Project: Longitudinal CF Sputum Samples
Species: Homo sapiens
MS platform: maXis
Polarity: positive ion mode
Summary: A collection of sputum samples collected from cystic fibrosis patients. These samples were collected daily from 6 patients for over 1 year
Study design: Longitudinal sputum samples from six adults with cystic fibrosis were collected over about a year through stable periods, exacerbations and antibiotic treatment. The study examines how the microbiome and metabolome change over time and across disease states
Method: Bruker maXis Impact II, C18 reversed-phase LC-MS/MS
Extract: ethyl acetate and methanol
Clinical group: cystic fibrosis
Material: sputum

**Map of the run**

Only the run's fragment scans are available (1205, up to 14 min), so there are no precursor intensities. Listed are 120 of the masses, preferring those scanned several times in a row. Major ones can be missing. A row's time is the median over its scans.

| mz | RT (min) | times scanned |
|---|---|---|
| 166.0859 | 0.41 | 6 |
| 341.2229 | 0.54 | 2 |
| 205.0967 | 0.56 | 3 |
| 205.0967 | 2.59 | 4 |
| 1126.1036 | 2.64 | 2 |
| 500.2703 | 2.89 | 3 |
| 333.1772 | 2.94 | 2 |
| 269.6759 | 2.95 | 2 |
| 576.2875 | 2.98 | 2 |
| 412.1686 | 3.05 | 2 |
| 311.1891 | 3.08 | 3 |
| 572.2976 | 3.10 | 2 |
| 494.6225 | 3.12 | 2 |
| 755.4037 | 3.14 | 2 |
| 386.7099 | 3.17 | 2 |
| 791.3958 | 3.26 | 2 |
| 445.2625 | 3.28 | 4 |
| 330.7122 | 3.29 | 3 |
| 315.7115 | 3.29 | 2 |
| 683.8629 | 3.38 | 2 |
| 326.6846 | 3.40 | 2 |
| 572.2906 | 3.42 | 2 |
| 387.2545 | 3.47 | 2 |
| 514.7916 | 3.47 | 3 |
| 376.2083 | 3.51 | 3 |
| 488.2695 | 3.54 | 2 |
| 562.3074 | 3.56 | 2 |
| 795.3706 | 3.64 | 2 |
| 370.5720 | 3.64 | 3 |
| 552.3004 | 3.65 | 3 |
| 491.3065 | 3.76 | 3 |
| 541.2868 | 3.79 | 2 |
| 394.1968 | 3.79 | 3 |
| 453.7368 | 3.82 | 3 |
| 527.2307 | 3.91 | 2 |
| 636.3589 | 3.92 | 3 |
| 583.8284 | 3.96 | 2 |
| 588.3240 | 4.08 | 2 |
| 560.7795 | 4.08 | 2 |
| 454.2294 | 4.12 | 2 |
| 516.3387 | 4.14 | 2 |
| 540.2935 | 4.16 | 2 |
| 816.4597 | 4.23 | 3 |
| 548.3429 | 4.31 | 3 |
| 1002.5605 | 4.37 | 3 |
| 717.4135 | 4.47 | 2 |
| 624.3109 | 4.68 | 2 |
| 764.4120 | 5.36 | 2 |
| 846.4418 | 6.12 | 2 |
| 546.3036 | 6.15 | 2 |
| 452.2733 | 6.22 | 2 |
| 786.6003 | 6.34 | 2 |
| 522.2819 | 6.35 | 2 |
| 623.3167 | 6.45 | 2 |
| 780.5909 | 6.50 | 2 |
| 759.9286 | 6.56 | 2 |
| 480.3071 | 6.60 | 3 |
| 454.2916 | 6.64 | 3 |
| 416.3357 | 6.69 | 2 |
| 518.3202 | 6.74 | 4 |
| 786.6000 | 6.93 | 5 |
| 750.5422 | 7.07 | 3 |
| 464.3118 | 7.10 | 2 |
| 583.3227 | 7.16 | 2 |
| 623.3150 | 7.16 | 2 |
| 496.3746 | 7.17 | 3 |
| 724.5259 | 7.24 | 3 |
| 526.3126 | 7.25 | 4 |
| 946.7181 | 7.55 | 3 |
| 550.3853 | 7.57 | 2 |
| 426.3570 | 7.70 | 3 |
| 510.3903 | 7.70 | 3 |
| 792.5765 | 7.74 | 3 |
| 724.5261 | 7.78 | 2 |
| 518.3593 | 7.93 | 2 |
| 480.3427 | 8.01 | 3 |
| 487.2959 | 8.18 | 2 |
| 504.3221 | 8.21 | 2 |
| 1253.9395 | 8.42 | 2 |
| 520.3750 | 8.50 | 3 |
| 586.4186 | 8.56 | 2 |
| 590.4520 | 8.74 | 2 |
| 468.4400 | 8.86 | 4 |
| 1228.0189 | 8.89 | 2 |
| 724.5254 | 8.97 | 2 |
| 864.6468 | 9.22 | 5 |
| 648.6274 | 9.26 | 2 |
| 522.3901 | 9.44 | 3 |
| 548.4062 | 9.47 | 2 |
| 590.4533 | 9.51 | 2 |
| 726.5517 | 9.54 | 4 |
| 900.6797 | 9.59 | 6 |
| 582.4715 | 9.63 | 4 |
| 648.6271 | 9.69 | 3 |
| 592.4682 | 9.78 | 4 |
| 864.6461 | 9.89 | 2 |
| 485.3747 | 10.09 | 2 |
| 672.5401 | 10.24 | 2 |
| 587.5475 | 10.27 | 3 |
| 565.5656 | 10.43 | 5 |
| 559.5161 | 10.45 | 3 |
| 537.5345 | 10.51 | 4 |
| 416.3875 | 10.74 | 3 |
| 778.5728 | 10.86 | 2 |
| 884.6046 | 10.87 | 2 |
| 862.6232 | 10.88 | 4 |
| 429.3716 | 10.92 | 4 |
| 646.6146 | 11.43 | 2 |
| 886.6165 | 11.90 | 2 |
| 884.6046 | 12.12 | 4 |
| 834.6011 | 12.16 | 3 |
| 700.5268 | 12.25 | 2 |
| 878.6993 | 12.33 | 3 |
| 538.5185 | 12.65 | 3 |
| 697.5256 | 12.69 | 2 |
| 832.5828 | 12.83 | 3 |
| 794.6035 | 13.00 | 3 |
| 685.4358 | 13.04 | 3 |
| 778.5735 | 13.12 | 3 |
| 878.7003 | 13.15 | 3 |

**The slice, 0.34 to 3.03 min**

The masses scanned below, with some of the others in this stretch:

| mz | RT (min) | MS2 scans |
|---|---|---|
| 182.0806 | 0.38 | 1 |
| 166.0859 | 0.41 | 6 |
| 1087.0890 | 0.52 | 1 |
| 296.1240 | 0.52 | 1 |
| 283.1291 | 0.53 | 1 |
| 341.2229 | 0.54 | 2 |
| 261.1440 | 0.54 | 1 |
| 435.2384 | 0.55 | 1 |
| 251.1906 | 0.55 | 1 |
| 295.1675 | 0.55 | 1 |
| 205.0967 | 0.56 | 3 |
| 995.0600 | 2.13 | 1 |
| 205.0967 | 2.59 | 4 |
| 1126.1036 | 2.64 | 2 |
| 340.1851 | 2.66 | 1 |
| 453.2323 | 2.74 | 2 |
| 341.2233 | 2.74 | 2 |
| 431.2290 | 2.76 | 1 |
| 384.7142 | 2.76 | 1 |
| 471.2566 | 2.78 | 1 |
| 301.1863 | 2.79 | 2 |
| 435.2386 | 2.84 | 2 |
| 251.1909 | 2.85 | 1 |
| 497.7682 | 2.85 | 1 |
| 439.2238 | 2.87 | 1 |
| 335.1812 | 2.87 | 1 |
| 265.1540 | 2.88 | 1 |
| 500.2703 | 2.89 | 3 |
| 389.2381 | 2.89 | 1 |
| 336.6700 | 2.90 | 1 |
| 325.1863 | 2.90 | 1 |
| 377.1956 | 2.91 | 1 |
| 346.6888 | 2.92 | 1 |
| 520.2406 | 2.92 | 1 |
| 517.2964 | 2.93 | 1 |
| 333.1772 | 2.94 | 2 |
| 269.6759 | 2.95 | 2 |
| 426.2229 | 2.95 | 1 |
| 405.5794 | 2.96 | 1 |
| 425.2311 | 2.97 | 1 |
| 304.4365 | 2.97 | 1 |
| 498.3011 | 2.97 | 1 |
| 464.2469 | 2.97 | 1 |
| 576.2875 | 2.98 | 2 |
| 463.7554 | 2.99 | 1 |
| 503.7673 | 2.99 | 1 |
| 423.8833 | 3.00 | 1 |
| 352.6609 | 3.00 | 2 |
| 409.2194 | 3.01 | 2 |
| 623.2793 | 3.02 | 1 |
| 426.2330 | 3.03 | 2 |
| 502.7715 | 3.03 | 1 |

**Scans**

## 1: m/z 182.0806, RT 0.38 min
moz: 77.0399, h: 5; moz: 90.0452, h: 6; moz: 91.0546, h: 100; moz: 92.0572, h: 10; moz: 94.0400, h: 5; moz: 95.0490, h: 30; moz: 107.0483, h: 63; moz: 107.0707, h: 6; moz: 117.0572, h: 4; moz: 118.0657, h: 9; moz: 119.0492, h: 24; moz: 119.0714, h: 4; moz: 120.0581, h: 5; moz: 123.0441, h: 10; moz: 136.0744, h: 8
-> The ion is C9H12NO3+. Confidence 1.00. Likely class: Carboxylic acids and derivatives.

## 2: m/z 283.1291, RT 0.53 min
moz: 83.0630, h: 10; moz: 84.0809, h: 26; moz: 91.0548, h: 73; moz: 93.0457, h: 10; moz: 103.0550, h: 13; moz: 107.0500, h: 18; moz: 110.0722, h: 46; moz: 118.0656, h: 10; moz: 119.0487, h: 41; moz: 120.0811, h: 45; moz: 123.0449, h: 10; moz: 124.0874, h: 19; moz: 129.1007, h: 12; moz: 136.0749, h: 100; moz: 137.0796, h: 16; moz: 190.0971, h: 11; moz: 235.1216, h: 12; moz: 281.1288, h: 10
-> Small ions: 120.0811 C8H10N+, 118.0656 C8H8N+, 84.0809 C5H10N+.

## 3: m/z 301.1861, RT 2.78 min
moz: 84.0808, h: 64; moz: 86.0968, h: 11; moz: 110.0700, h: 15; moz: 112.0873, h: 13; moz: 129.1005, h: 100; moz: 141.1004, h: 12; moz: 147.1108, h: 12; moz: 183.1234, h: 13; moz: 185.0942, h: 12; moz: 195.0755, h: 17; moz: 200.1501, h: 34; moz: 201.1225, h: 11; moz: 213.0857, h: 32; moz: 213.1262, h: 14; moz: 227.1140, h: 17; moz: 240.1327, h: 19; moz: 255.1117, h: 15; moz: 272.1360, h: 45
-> Small ions: 112.0873 C5H10N3+, 86.0968 C5H12N+, 84.0808 C5H10N+.

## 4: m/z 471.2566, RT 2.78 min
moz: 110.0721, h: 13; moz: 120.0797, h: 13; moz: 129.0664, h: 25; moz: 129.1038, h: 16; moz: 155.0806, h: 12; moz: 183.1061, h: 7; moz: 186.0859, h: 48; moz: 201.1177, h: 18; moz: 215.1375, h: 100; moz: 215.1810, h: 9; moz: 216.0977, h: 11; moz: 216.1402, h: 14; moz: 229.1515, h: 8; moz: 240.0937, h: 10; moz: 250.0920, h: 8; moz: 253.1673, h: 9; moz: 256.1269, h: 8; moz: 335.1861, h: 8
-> Ion formula probably C20H35N6O7+. A better scan would help confirm this. Confidence 0.67.

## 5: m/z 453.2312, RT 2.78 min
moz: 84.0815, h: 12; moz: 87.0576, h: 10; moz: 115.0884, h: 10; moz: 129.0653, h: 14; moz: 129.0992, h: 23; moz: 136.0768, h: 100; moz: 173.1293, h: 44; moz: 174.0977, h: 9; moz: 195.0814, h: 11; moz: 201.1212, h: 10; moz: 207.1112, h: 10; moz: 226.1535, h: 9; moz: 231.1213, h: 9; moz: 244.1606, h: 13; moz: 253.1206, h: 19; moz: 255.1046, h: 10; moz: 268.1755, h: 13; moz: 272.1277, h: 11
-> Small ions: 129.0653 C5H9N2O2+.

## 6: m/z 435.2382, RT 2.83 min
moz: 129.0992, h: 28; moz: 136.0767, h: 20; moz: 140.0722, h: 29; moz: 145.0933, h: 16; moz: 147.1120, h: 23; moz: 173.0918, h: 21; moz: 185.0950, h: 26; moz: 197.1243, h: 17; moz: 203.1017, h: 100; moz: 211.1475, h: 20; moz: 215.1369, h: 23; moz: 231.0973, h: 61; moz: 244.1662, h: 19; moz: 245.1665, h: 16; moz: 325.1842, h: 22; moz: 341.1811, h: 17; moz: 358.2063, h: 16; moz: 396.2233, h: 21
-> Small ions: 173.0918 C7H13N2O3+.

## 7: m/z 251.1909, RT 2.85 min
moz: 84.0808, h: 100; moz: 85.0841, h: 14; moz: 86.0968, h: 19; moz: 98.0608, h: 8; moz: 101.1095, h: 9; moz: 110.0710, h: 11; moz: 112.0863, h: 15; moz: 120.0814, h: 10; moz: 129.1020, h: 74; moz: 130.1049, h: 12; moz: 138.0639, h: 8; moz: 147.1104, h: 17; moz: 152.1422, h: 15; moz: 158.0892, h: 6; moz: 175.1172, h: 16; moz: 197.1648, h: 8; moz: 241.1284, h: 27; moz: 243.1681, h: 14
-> Small ions: 86.0968 C5H12N+.

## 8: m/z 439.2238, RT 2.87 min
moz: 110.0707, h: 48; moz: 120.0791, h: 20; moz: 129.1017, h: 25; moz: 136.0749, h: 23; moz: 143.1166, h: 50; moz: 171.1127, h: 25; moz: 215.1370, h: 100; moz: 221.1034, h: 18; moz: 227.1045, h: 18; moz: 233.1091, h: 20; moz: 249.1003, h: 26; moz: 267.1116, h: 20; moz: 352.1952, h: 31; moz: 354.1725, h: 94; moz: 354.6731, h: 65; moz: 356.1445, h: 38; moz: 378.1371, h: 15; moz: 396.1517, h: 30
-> Small ions: 171.1127 C8H15N2O2+, 110.0707 C5H8N3+.

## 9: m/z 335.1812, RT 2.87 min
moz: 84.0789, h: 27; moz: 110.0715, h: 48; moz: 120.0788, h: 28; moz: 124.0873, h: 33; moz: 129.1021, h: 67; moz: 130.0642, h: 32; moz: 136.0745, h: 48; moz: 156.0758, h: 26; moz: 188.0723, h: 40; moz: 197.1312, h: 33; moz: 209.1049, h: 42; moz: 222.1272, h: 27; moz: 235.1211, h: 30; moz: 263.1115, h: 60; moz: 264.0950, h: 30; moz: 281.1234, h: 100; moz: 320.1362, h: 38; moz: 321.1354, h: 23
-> Small ions: 129.1021 C6H13N2O+, 124.0873 C6H10N3+, 110.0715 C5H8N3+.

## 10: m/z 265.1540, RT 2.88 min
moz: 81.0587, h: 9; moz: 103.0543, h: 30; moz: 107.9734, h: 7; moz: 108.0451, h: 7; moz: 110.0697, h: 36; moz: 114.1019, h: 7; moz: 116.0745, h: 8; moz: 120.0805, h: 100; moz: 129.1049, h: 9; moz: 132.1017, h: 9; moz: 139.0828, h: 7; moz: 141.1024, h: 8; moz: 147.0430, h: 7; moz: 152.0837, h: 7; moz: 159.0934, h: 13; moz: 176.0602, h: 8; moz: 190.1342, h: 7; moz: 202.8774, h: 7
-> Likely formula C14H20N2O3 ([M+H]+, ion C14H21N2O3+). Confidence 0.79. Likely class: Carboxylic acids and derivatives.

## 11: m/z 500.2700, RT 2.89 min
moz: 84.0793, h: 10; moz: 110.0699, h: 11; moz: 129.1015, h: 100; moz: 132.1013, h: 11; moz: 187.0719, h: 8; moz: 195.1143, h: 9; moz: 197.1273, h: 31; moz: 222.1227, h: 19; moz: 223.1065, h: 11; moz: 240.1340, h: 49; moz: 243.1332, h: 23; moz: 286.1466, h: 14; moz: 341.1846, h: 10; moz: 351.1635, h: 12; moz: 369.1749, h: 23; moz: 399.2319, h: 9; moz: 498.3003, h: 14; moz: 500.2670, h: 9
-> Ion formula probably C22H38N5O8+. Confidence 0.54.

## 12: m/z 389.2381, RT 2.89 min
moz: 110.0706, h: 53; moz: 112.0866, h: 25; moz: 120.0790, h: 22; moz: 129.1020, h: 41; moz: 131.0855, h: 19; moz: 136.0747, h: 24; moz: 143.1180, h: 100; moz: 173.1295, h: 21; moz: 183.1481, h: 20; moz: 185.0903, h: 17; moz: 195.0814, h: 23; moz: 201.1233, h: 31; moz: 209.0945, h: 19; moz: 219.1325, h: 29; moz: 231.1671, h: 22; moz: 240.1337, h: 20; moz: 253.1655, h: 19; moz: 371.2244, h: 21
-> Small ions: 143.1180 C7H15N2O+, 131.0855 C10H11+, 129.1020 C6H13N2O+, 112.0866 C5H10N3+, 110.0706 C5H8N3+.

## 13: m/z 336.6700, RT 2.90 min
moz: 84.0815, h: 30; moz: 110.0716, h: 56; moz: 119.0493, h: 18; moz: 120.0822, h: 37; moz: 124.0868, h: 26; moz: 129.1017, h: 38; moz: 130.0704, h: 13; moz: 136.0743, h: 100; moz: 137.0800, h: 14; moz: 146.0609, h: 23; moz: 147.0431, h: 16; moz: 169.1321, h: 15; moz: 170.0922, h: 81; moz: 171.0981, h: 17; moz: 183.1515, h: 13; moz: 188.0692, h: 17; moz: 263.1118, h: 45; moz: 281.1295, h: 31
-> Small ions: 124.0868 C6H10N3+, 110.0716 C5H8N3+.

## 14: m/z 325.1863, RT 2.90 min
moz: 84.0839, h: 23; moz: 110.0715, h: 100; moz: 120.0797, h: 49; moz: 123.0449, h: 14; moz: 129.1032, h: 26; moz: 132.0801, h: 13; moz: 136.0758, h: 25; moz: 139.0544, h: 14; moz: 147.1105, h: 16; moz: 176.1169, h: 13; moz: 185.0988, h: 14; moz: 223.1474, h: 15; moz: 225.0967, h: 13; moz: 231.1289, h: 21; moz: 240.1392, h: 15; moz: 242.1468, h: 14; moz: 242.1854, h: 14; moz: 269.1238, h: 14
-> Losses from the precursor: C4H8 to 269.1238. Small ions: 136.0758 C8H10NO+, 110.0715 C5H8N3+.

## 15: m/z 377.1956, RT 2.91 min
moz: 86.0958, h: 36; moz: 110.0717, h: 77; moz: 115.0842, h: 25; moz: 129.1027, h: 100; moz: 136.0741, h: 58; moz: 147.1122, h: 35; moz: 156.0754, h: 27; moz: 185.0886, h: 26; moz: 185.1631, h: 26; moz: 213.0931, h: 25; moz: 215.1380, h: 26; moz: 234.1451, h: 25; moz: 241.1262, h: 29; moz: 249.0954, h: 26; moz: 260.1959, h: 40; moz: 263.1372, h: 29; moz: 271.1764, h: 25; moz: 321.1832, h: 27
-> Small ions: 147.1122 C6H15N2O2+, 129.1027 C6H13N2O+, 86.0958 C5H12N+. Tentative formulas, best first: C14H29N6O4S+ 0.14.

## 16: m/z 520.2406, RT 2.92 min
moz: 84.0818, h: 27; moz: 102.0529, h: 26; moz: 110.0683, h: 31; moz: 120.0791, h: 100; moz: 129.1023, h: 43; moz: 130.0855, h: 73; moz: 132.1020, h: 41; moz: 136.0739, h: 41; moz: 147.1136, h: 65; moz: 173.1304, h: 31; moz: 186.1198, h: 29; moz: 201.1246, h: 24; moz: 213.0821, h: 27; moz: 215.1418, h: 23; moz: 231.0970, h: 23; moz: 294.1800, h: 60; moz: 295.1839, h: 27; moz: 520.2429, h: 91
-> Small ions: 132.1020 C6H14NO2+, 129.1023 C6H13N2O+.

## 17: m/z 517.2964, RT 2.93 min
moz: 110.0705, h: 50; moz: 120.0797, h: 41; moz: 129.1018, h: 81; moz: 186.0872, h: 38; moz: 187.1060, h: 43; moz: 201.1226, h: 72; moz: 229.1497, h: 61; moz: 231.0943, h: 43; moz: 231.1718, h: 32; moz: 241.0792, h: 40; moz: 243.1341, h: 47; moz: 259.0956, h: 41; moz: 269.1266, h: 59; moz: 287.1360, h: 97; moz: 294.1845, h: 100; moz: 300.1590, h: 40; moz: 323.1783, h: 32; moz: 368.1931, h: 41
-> Ion formula probably C22H41N6O8+. A better scan would help confirm this. Confidence 0.65.

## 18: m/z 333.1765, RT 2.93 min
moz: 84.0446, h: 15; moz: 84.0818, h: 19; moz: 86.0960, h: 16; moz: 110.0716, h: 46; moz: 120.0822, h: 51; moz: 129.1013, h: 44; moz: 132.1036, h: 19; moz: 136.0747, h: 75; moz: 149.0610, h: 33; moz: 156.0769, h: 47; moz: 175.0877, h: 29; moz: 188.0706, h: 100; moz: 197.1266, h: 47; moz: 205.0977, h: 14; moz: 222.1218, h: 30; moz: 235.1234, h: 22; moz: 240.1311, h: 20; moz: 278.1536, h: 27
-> Small ions: 156.0769 C6H10N3O2+, 110.0716 C5H8N3+, 86.0960 C5H12N+, 84.0446 C4H6NO+.

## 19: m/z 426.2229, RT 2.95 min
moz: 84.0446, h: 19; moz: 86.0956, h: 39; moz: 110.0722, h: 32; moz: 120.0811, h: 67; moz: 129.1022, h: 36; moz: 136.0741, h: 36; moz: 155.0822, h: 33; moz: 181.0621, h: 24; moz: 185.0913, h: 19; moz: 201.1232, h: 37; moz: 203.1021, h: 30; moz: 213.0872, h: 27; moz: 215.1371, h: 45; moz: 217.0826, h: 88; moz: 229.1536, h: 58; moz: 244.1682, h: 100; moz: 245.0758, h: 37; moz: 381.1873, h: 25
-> Small ions: 129.1022 C6H13N2O+, 120.0811 C8H10N+, 84.0446 C4H6NO+.

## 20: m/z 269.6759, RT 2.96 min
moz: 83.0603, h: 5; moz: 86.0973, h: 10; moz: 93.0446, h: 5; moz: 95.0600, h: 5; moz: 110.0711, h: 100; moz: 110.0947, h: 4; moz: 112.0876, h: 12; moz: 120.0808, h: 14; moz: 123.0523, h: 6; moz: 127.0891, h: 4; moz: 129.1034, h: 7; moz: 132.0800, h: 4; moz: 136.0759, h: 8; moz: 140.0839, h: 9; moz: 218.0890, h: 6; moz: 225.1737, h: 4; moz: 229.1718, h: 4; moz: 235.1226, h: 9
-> Unknown.

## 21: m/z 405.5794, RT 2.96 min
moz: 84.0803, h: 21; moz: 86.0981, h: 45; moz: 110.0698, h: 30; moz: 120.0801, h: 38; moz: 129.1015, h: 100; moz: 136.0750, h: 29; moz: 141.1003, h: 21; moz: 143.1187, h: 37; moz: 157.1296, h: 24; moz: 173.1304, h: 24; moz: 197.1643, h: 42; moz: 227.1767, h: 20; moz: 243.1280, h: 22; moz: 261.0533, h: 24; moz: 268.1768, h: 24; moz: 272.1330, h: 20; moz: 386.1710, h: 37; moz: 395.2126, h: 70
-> Small ions: 120.0801 C8H10N+, 84.0803 C5H10N+.

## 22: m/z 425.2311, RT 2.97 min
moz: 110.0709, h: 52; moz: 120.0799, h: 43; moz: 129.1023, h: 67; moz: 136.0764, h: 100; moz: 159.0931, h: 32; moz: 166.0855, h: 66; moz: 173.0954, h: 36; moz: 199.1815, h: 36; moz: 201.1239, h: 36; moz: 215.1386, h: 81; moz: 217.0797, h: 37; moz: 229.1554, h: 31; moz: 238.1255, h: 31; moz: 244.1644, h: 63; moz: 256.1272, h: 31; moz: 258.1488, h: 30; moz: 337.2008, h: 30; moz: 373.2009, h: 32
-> Small ions: 129.1023 C6H13N2O+, 110.0709 C5H8N3+.

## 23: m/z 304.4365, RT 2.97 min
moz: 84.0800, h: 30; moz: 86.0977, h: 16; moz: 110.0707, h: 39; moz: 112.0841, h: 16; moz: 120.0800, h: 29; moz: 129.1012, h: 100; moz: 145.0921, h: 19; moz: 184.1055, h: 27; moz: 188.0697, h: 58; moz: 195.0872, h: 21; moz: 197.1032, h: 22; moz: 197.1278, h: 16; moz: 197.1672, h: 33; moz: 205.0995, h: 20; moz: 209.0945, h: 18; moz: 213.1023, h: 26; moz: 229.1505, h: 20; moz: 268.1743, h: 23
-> Unassigned.

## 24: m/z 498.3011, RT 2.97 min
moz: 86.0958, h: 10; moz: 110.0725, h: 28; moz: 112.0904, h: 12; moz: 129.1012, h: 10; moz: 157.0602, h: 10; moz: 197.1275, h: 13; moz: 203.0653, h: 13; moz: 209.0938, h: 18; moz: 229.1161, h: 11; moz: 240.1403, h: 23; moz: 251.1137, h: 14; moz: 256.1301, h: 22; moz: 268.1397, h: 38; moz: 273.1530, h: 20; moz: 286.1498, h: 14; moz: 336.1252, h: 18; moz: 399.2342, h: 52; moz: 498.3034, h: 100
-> Likely formula C22H39N7O6 ([M+H]+, ion C22H40N7O6+). A better scan would help confirm this. Confidence 0.71.
Structure candidates for C22H39N7O6 [M+H]+, most likely first: CC(C)CC(NC(=O)C(CCCNC(=N)N)NC(=O)C1CCC(=O)N1)C(=O)NC(C(=O)O)C(C)C (in silico) (8%); CCC(C)C(NC(=O)C(CCCNC(=N)N)NC(=O)C1CCC(=O)N1)C(=O)NC(C(=O)O)C(C)C (in silico) (3%); something else (89%)

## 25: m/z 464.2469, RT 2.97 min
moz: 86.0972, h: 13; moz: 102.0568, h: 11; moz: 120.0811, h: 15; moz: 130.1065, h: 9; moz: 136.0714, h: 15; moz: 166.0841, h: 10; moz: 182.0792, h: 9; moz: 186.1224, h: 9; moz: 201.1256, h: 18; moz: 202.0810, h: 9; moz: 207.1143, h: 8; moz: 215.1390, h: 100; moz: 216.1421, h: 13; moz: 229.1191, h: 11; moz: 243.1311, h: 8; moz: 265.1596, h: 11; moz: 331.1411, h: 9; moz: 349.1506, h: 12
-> Small ions: 120.0811 C8H10N+.

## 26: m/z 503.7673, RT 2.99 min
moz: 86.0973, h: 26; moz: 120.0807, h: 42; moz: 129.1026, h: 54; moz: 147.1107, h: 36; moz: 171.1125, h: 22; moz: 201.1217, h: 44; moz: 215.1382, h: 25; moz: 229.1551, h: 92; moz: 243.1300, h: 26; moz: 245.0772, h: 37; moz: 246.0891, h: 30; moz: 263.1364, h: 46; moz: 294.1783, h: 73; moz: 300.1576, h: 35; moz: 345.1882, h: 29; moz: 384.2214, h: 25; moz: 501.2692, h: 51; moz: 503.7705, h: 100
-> Small ions: 171.1125 C8H15N2O2+, 129.1026 C6H13N2O+, 120.0807 C8H10N+.

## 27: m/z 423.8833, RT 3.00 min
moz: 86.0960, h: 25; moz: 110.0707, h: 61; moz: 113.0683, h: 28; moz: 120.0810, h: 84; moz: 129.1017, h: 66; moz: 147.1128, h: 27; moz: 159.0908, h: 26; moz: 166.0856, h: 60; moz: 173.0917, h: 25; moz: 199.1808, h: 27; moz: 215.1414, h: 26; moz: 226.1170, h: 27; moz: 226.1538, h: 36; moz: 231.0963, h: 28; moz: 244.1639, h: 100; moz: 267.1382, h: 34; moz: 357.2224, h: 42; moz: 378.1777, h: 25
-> Small ions: 173.0917 C7H13N2O3+, 147.1128 C6H15N2O2+, 120.0810 C8H10N+, 110.0707 C5H8N3+, 86.0960 C5H12N+.

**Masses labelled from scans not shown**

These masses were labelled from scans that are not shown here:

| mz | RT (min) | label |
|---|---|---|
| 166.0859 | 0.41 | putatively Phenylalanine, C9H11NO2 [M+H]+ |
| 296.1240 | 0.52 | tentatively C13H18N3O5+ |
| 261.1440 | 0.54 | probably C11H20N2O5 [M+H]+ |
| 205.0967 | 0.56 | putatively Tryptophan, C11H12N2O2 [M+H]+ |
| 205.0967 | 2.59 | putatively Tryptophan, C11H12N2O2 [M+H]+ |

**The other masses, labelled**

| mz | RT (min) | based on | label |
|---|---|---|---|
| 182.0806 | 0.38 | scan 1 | C9H12NO3+ |
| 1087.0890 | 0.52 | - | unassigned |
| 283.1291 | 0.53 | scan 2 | unassigned |
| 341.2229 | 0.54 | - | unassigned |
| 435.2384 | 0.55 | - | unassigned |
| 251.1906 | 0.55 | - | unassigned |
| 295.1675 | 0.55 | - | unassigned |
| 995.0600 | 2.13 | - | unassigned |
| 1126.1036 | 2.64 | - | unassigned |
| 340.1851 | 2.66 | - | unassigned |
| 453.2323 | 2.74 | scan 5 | unassigned |
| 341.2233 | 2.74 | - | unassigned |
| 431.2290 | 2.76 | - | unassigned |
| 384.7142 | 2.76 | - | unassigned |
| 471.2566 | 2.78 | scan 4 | tentatively C20H35N6O7+ |
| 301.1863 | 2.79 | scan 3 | unassigned |
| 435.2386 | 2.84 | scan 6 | unassigned |
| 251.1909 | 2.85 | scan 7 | unassigned |
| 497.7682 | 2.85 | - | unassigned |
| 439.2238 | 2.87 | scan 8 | unassigned |
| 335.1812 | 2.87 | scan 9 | unassigned |
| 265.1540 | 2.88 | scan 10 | probably C14H20N2O3 [M+H]+ |
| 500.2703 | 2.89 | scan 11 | tentatively C22H38N5O8+ |
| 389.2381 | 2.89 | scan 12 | unassigned |
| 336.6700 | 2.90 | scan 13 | unassigned |
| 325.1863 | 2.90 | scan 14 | unassigned |
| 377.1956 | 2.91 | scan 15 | unassigned |
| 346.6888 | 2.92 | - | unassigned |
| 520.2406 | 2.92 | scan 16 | unassigned |
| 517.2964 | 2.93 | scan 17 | tentatively C22H41N6O8+ |
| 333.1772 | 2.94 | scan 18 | unassigned |
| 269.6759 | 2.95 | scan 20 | unassigned |
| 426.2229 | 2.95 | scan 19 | unassigned |
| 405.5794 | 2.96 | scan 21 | unassigned |
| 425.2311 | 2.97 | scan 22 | unassigned |
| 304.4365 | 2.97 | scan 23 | unassigned |
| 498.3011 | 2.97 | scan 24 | probably C22H39N7O6 [M+H]+ |
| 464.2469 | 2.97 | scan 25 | unassigned |
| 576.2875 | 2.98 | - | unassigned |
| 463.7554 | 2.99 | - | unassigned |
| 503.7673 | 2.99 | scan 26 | unassigned |
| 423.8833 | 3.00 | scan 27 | unassigned |
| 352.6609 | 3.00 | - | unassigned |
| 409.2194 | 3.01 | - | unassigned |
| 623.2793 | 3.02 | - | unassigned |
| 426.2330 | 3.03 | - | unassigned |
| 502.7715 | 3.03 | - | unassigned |